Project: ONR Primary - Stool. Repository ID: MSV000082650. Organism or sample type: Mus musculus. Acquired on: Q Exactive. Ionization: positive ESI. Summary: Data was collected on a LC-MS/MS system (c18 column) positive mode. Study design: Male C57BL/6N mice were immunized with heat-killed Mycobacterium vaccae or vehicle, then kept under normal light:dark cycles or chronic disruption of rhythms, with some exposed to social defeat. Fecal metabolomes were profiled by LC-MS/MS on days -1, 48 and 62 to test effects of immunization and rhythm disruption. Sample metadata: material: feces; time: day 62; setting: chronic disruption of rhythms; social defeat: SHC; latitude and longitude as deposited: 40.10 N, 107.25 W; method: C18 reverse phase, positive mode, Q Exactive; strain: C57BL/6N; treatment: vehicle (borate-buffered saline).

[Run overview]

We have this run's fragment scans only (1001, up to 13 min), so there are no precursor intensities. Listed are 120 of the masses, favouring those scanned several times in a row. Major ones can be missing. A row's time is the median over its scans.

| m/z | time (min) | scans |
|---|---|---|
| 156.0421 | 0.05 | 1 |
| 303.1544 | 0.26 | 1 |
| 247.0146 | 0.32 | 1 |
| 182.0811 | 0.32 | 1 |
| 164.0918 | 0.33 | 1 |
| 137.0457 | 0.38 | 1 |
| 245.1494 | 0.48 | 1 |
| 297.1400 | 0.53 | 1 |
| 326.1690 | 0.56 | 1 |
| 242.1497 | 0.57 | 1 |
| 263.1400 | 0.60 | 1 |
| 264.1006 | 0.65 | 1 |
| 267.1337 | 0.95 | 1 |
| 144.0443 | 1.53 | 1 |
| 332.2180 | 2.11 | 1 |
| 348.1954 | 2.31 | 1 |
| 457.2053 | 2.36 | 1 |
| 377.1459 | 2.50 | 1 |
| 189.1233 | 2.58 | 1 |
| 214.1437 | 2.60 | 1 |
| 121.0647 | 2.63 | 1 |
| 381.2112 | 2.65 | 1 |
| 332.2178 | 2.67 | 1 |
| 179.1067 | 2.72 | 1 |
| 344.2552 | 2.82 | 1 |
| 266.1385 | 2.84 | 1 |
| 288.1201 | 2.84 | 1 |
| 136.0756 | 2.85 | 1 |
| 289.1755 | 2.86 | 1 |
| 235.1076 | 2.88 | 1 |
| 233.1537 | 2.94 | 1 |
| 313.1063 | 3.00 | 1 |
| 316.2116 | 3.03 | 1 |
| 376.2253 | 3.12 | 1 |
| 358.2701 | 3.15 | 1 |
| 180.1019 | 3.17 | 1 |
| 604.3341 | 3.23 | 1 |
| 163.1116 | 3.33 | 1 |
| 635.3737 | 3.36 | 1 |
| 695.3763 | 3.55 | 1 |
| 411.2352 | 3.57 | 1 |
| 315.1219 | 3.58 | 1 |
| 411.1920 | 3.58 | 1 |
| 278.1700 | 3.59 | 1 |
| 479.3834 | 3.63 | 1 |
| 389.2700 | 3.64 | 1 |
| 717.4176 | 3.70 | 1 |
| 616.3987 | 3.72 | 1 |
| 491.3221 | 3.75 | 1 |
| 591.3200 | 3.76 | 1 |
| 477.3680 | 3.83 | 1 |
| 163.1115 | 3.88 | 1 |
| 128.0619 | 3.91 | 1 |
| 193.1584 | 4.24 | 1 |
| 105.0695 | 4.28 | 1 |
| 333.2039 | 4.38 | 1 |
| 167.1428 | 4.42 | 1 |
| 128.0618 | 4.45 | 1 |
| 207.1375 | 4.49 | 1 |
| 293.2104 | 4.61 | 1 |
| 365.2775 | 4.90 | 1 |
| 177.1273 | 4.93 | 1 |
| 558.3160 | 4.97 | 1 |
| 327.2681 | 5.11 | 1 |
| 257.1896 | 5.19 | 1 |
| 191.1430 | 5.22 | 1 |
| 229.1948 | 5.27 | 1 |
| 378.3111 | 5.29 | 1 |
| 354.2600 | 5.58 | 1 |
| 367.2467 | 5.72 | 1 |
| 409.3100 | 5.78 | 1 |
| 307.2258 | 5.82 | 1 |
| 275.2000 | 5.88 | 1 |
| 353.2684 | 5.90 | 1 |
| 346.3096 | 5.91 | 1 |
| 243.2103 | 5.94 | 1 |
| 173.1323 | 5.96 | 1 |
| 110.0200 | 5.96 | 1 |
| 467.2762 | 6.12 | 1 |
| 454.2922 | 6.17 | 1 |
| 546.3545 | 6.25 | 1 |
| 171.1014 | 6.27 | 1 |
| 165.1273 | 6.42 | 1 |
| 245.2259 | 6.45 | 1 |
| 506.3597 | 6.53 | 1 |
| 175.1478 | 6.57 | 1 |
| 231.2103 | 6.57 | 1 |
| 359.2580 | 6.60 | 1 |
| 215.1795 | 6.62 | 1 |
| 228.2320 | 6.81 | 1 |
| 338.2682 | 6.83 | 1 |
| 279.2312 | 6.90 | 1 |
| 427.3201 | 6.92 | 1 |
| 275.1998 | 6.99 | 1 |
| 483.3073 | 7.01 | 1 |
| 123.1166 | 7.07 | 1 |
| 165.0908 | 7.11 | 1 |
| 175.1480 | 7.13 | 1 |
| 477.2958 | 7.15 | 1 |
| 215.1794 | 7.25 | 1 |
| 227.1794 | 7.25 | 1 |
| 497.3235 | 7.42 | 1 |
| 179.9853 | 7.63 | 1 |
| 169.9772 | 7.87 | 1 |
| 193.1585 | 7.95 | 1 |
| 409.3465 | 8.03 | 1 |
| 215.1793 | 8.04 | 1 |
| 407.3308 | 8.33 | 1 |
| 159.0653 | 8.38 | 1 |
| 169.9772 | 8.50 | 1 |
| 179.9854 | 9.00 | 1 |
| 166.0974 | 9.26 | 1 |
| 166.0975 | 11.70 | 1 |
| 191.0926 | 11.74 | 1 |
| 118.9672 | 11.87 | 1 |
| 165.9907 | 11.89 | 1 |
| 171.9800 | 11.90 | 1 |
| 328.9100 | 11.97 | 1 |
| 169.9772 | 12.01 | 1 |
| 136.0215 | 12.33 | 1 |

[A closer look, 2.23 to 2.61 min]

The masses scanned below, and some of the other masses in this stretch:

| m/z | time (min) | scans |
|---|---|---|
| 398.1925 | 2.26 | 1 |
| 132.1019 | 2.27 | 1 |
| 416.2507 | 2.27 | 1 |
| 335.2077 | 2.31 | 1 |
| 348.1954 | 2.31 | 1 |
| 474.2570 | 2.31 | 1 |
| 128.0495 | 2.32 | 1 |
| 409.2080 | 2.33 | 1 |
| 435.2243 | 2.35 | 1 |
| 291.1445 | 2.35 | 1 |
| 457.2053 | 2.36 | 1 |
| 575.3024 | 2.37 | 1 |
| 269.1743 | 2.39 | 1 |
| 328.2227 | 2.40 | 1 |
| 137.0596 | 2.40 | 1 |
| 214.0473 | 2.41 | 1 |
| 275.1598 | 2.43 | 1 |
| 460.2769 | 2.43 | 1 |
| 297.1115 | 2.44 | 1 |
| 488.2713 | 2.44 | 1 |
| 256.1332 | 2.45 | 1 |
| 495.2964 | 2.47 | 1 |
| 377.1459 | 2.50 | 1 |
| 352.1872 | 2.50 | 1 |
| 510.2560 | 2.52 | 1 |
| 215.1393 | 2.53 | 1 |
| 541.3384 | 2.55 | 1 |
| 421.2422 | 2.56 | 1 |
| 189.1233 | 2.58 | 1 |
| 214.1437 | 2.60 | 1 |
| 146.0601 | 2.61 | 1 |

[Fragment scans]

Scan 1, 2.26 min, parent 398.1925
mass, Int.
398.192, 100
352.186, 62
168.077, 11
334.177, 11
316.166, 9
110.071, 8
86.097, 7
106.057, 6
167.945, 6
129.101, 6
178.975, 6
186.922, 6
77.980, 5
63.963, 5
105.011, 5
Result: Precursor loses CH2O2 + H2O to 334.177. Small ions: 168.077 C7H10N3O2+, 110.071 C5H8N3+, 86.097 C5H12N+. Candidate ion formulas, none certain: C18H28N3O7+, score 0.19.

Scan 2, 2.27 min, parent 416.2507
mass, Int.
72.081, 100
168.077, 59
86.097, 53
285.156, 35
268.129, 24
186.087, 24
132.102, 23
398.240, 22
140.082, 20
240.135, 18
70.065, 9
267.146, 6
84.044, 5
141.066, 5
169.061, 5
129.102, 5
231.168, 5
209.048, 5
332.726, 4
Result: C18H34N5O6+; most likely C18H33N5O6 as [M+H]+. No structure assigned.
Peak assignments: 70.065 = C4H8N+ | 72.081 = C4H10N+ | 84.044 = C4H6NO+ | 86.097 = C5H12N+ | 129.102 = C6H13N2O+ | 132.102 = C6H14NO2+ | 140.082 = C6H10N3O+ | 141.066 = C6H9N2O2+ | 168.077 = C7H10N3O2+ | 169.061 = C7H9N2O3+ | 186.087 = C7H12N3O3+ | 240.135 = C11H18N3O3+ | 267.146 = C12H19N4O3+ | 268.129 = C12H18N3O4+ | 285.156 = C12H21N4O4+ | 398.240 = C18H32N5O5+ (H2O lost)

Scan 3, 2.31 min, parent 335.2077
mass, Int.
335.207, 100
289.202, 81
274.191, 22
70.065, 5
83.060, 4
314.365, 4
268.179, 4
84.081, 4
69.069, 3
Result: Precursor loses CH2O2 to 289.202. Candidate ion formulas, none certain: C17H27N4O3+, score 0.88. The first would be C17H26N4O3 as [M+H]+. If C17H27N4O3+: fragments: 289.202 C16H25N4O+, 274.191 C16H24N3O+, 84.081 C5H10N+, 83.060 C4H7N2+, 70.065 C4H8N+, 69.069 C5H9+.

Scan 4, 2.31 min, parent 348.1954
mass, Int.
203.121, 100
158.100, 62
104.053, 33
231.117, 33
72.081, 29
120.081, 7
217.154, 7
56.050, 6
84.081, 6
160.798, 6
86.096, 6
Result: Tentatively Met-Val-Val, CSCCC(N)C(=O)NC(C(=O)NC(C(=O)O)C(C)C)C(C)C or a related isomer (C15H29N3O4S, [M+H]+).
Peak assignments: 56.050 = C3H6N+ | 72.081 = C4H10N+ | 84.081 = C5H10N+ | 86.096 = C5H12N+ | 104.053 = C4H10NS+ | 120.081 = C8H10N+ | 158.100 = C8H16NS+ | 203.121 = C9H19N2OS+ | 217.154 = C10H21N2O3+ | 231.117 = C10H19N2O2S+

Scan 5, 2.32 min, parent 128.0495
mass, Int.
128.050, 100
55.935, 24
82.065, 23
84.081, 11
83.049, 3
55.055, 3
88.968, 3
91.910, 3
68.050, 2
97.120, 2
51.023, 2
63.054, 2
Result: Ion formula C9H6N+; adduct and structure open. This ion alone may not settle the call.

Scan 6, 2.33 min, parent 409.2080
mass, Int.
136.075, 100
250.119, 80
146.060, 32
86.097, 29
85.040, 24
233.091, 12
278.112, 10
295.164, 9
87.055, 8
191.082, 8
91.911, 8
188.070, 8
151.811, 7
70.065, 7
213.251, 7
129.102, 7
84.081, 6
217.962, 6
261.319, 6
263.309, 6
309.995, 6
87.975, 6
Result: C19H29N4O6+; most likely C19H28N4O6 as [M+H]+. No structure assigned.
Peak assignments: 70.065 = C4H8N+ | 84.081 = C5H10N+ | 85.040 = C3H5N2O+ | 86.097 = C5H12N+ | 87.055 = C3H7N2O+ | 129.102 = C6H13N2O+ | 136.075 = C8H10NO+ | 146.060 = C9H8NO+ | 188.070 = C11H10NO2+ | 191.082 = C10H11N2O2+ | 233.091 = C12H13N2O3+ | 250.119 = C12H16N3O3+
Candidates for C19H28N4O6 [M+H]+, with the chance of each: Asn-Tyr-Leu, CC(C)CC(NC(=O)C(Cc1ccc(O)cc1)NC(=O)C(N)CC(N)=O)C(=O)O, p=7% | Asn-Tyr-Ile, CCC(C)C(NC(=O)C(Cc1ccc(O)cc1)NC(=O)C(N)CC(N)=O)C(=O)O, p=4% | other, p=89%

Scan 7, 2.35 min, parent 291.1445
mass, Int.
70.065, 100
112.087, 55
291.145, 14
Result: Tentative composition C14H19N4O3+. This scan alone may not settle the call.
Peak assignments: 70.065 = C4H8N+ | 112.087 = C5H10N3+ | 291.145 = C14H19N4O3+ (precursor)

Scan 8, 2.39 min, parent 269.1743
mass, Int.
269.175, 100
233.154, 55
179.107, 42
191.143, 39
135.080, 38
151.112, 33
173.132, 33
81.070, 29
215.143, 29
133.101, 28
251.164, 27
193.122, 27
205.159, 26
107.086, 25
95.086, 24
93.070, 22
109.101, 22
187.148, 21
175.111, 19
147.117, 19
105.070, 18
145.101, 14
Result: C15H25O4+; most likely C15H24O4 as [M+H]+. No structure assigned.
Peak assignments: 81.070 = C6H9+ | 93.070 = C7H9+ | 95.086 = C7H11+ | 105.070 = C8H9+ | 107.086 = C8H11+ | 109.101 = C8H13+ | 133.101 = C10H13+ | 135.080 = C9H11O+ | 145.101 = C11H13+ | 147.117 = C11H15+ | 151.112 = C10H15O+ | 173.132 = C13H17+ | 175.111 = C12H15O+ | 179.107 = C11H15O2+ (C4H10O2 lost) | 187.148 = C14H19+ | 191.143 = C13H19O+ (C2H6O3 lost) | 193.122 = C12H17O2+ (C3H8O2 lost) | 205.159 = C14H21O+ (CH2O2 + H2O lost) | 215.143 = C15H19O+ (3 H2O lost) | 233.154 = C15H21O2+ (2 H2O lost) | 251.164 = C15H23O3+ (H2O lost) | 269.175 = C15H25O4+ (precursor)
Candidates for C15H24O4 [M+H]+, with the chance of each: Deoxydihydro-artemisinin, CC1CCC2C(C)C(O)OC3OC4(C)CCC1C32O4, p=10% | CC1CCC2C(C)COC3OC4(C)CCC1C32OO4, p=3% | other, p=87%

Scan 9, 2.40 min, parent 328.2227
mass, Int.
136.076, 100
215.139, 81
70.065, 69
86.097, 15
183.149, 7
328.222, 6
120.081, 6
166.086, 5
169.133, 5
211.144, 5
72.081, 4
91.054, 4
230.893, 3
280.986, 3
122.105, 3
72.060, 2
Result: Tentatively Ile-Pro-Val, CCC(C)C(N)C(=O)N1CCCC1C(=O)NC(C(=O)O)C(C)C or a related isomer (C16H29N3O4, [M+H]+).
Peak assignments: 70.065 = C4H8N+ | 72.081 = C4H10N+ | 86.097 = C5H12N+ | 120.081 = C8H10N+ | 136.076 = C8H10NO+ | 166.086 = C9H12NO2+ | 169.133 = C9H17N2O+ | 183.149 = C10H19N2O+ | 211.144 = C11H19N2O2+ | 215.139 = C10H19N2O3+ | 328.222 = C16H30N3O4+ (precursor)

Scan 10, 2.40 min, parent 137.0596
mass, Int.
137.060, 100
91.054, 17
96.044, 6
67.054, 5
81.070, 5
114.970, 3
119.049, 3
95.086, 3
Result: Tentatively Phenylacetic acid, O=C(O)Cc1ccccc1 (C8H8O2, [M+H]+).
Peak assignments: 67.054 = C5H7+ (C3H2O2 lost) | 81.070 = C6H9+ (C2O2 lost) | 91.054 = C7H7+ (CH2O2 lost) | 119.049 = C8H7O+ (H2O lost) | 137.060 = C8H9O2+ (precursor)
Candidates for C8H8O2 [M+H]+, with the chance of each: Phenylacetic acid, O=C(O)Cc1ccccc1, p=60% | 2'-Hydroxyacetophenone, CC(=O)c1ccccc1O, p=3% | other, p=37%

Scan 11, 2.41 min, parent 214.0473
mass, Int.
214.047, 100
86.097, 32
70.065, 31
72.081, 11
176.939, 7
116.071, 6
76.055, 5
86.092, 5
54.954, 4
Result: Tentative composition C10H9NNaO3+. This ion alone may not settle the call.

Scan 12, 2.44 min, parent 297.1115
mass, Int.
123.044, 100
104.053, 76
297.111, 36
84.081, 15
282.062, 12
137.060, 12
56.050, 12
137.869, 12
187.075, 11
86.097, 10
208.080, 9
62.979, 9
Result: Small ions: 123.044 C7H7O2+, 86.097 C5H12N+, 84.081 C5H10N+, 56.050 C3H6N+. Often a marker: 84.081 (lysine or pipecolate immonium); isomers are possible. Candidate ion formulas, none certain: C10H21N2O6S+, score 0.09.

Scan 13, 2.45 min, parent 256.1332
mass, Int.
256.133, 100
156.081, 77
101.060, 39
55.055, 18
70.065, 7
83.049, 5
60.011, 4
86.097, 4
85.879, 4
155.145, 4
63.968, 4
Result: C16H18NO2+; most likely C16H18NO2 as [M]+. No structure assigned. Class: Pyridines and derivatives.
Peak assignments: 55.055 = C4H7+ | 70.065 = C4H8N+ | 83.049 = C5H7O+ | 86.097 = C5H12N+ | 101.060 = C5H9O2+ | 156.081 = C11H10N+ | 256.133 = C16H18NO2+ (precursor)
Candidates for C16H18NO2 [M]+, with the chance of each: O=C(O)CCCC[n+]1ccc(-c2ccccc2)cc1 (in silico), p=18% | O=C(O)CCCC[n+]1cccc(-c2ccccc2)c1 (in silico), p=3% | other, p=79%

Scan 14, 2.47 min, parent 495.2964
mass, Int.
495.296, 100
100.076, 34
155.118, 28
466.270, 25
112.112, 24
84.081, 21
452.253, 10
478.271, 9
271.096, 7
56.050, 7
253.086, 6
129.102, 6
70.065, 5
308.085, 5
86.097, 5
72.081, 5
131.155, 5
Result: C28H39N4O4+; most likely C28H38N4O4 as [M+H]+. No structure assigned.
Peak assignments: 56.050 = C3H6N+ | 70.065 = C4H8N+ | 72.081 = C4H10N+ | 84.081 = C5H10N+ | 86.097 = C5H12N+ | 100.076 = C5H10NO+ | 112.112 = C7H14N+ | 129.102 = C6H13N2O+ | 155.118 = C8H15N2O+ | 253.086 = C16H13O3+ | 271.096 = C16H15O4+ | 452.253 = C26H34N3O4+ (C2H5N lost) | 466.270 = C27H36N3O4+ (CH3N lost) | 478.271 = C28H36N3O4+ (NH3 lost) | 495.296 = C28H39N4O4+ (precursor)
Candidates for C28H38N4O4 [M+H]+, with the chance of each: O=C1CC2NCCCNCCCCN(CCCN1)C(=O)CCc1ccc(O)c(c1)Oc1ccc2cc1 (in silico), p=13% | O=C1CC(c2ccc(O)cc2)NCCCNCCCCN(C(=O)C=Cc2ccc(O)cc2)CCCN1, p=3% | other, p=84%

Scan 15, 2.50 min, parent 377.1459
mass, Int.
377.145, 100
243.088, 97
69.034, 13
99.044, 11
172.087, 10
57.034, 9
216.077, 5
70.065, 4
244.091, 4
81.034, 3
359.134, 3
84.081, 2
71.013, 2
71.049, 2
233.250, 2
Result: [M+H]+ of Riboflavin (C17H20N4O6); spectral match. Cc1cc2nc3c(O)nc(=O)nc-3n(CC(O)C(O)C(O)CO)c2cc1C.
Peak assignments: 57.034 = C3H5O+ | 69.034 = C4H5O+ | 71.013 = C3H3O2+ | 71.049 = C4H7O+ | 81.034 = C5H5O+ | 99.044 = C5H7O2+ | 172.087 = C10H10N3+ | 216.077 = C11H10N3O2+ | 243.088 = C12H11N4O2+ | 359.134 = C17H19N4O5+ (H2O lost) | 377.145 = C17H21N4O6+ (precursor)

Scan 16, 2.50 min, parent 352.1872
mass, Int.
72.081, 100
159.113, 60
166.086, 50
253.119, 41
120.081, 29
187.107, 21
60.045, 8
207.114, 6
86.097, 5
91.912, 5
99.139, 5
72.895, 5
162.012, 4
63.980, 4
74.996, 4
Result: Likely Val-Ser-Phe, CC(C)C(N)C(=O)NC(CO)C(=O)NC(Cc1ccccc1)C(=O)O or a close isomer (C17H25N3O5, [M+H]+).
Peak assignments: 60.045 = C2H6NO+ | 72.081 = C4H10N+ | 86.097 = C5H12N+ | 120.081 = C8H10N+ | 159.113 = C7H15N2O2+ | 166.086 = C9H12NO2+ | 187.107 = C8H15N2O3+ | 253.119 = C12H17N2O4+ (C5H9NO lost)

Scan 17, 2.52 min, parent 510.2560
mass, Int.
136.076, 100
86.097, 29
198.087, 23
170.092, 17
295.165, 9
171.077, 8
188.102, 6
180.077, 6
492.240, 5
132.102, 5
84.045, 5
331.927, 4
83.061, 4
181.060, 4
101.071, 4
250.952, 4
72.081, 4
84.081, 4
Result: Small ions: 171.077 C7H11N2O3+, 170.092 C7H12N3O2+, 136.076 C8H10NO+, 132.102 C6H14NO2+, 86.097 C5H12N+. Often a marker: 136.076 (tyrosine immonium), 86.097 (leucine or isoleucine immonium); isomers are possible. Candidate ion formulas, none certain: C21H41N3O9P+, score 0.11.

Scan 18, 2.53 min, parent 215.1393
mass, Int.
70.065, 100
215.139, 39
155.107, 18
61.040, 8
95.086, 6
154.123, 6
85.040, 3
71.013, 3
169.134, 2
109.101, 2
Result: Tentatively H-Pro-Val-OH, CC(C)C(NC(=O)C1CCCN1)C(=O)O or a related isomer (C10H18N2O3, [M+H]+). This scan alone may not settle the call.
Peak assignments: 70.065 = C4H8N+ | 95.086 = C7H11+ | 154.123 = C9H16NO+ (CH3NO2 lost) | 155.107 = C9H15O2+ (CH4N2O lost) | 215.139 = C10H19N2O3+ (precursor)

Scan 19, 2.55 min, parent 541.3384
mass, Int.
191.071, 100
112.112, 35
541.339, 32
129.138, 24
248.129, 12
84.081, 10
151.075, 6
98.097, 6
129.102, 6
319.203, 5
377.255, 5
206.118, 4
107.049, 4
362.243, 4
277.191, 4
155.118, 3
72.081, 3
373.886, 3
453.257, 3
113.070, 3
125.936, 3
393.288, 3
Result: C30H45N4O5+; most likely C30H44N4O5 as [M+H]+. No structure assigned.
Peak assignments: 84.081 = C5H10N+ | 98.097 = C6H12N+ | 107.049 = C7H7O+ | 112.112 = C7H14N+ | 129.102 = C6H13N2O+ | 129.138 = C7H17N2+ | 151.075 = C9H11O2+ | 191.071 = C11H11O3+ | 206.118 = C12H16NO2+ | 248.129 = C14H18NO3+ | 362.243 = C20H32N3O3+ | 377.255 = C20H33N4O3+ | 541.339 = C30H45N4O5+ (precursor)

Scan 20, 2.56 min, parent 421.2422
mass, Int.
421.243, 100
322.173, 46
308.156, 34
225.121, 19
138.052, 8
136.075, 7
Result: C19H34N4NaO5+; most likely C19H34N4O5 as [M+Na]+. No structure assigned. This scan alone may not settle the call.
Peak assignments: 136.075 = C8H10NO+ | 138.052 = C5H9NNaO2+ | 225.121 = C9H18N2NaO3+ | 322.173 = C14H25N3NaO4+ (C5H9NO lost) | 421.243 = C19H34N4NaO5+ (precursor)
Candidates for C19H34N4O5 [M+Na]+, with the chance of each: CCC(C)C(NC(=O)C(C)N)C(=O)N1CCCC1C(=O)NC(C(=O)O)C(C)C (in silico), p=4% | CCC(C)C(N)C(=O)NC(C)C(=O)N1CCCC1C(=O)NC(C(=O)O)C(C)C (in silico), p=4% | CC(C)CC(N)C(=O)NC(C)C(=O)N1CCCC1C(=O)NC(C(=O)O)C(C)C (in silico), p=3% | other, p=89%

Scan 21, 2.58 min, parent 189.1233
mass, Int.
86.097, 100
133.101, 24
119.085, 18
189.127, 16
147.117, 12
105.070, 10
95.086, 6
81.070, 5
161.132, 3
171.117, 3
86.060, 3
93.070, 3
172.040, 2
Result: C8H17N2O3+; most likely C8H16N2O3 as [M+H]+. No structure assigned.
Peak assignments: 81.070 = C6H9+ | 86.097 = C5H12N+ | 95.086 = C7H11+ (CH6N2O3 lost)

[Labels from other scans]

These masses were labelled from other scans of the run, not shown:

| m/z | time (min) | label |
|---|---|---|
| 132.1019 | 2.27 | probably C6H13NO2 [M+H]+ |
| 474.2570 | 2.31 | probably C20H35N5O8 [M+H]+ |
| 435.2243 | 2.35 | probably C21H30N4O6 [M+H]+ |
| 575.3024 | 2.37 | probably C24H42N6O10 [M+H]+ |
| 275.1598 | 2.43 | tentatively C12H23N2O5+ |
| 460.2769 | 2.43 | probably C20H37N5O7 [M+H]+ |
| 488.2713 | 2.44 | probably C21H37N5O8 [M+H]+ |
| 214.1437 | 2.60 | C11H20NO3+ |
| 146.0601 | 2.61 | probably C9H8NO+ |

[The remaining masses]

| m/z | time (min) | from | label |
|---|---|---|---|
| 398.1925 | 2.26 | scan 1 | not assigned |
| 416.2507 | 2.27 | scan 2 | probably C18H33N5O6 [M+H]+ |
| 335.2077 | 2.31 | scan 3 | not assigned |
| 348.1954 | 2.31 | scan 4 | tentatively Met-Val-Val or an isomer, C15H29N3O4S [M+H]+ |
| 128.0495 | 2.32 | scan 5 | probably C9H6N+ |
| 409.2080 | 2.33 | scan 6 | probably C19H28N4O6 [M+H]+ |
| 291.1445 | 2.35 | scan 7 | tentatively C14H19N4O3+ |
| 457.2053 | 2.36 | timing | probably [M+Na]+ of the molecule that gives 435.2243 (C21H30N4O6) |
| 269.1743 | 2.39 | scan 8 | probably C15H24O4 [M+H]+ |
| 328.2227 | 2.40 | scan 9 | tentatively Ile-Pro-Val or an isomer, C16H29N3O4 [M+H]+ |
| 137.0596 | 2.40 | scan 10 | tentatively Phenylacetic acid, C8H8O2 [M+H]+ |
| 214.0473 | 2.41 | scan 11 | tentatively C10H9NNaO3+ |
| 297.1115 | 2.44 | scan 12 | not assigned |
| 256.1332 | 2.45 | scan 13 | probably C16H18NO2 [M]+ |
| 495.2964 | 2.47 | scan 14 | probably C28H38N4O4 [M+H]+ |
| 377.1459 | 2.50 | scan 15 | putatively Riboflavin, C17H20N4O6 [M+H]+ |
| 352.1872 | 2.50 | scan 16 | likely Val-Ser-Phe or an isomer, C17H25N3O5 [M+H]+ |
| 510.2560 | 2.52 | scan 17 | not assigned |
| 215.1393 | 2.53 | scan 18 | tentatively H-Pro-Val-OH or an isomer, C10H18N2O3 [M+H]+ |
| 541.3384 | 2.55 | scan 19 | probably C30H44N4O5 [M+H]+ |
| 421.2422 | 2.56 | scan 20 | probably C19H34N4O5 [M+Na]+ |
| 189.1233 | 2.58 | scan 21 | probably C8H16N2O3 [M+H]+ |

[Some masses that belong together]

- At 2.35 min, 2 masses probably come from one molecule, C21H30N4O6: 435.2243 [M+H]+ and 457.2053 [M+Na]+.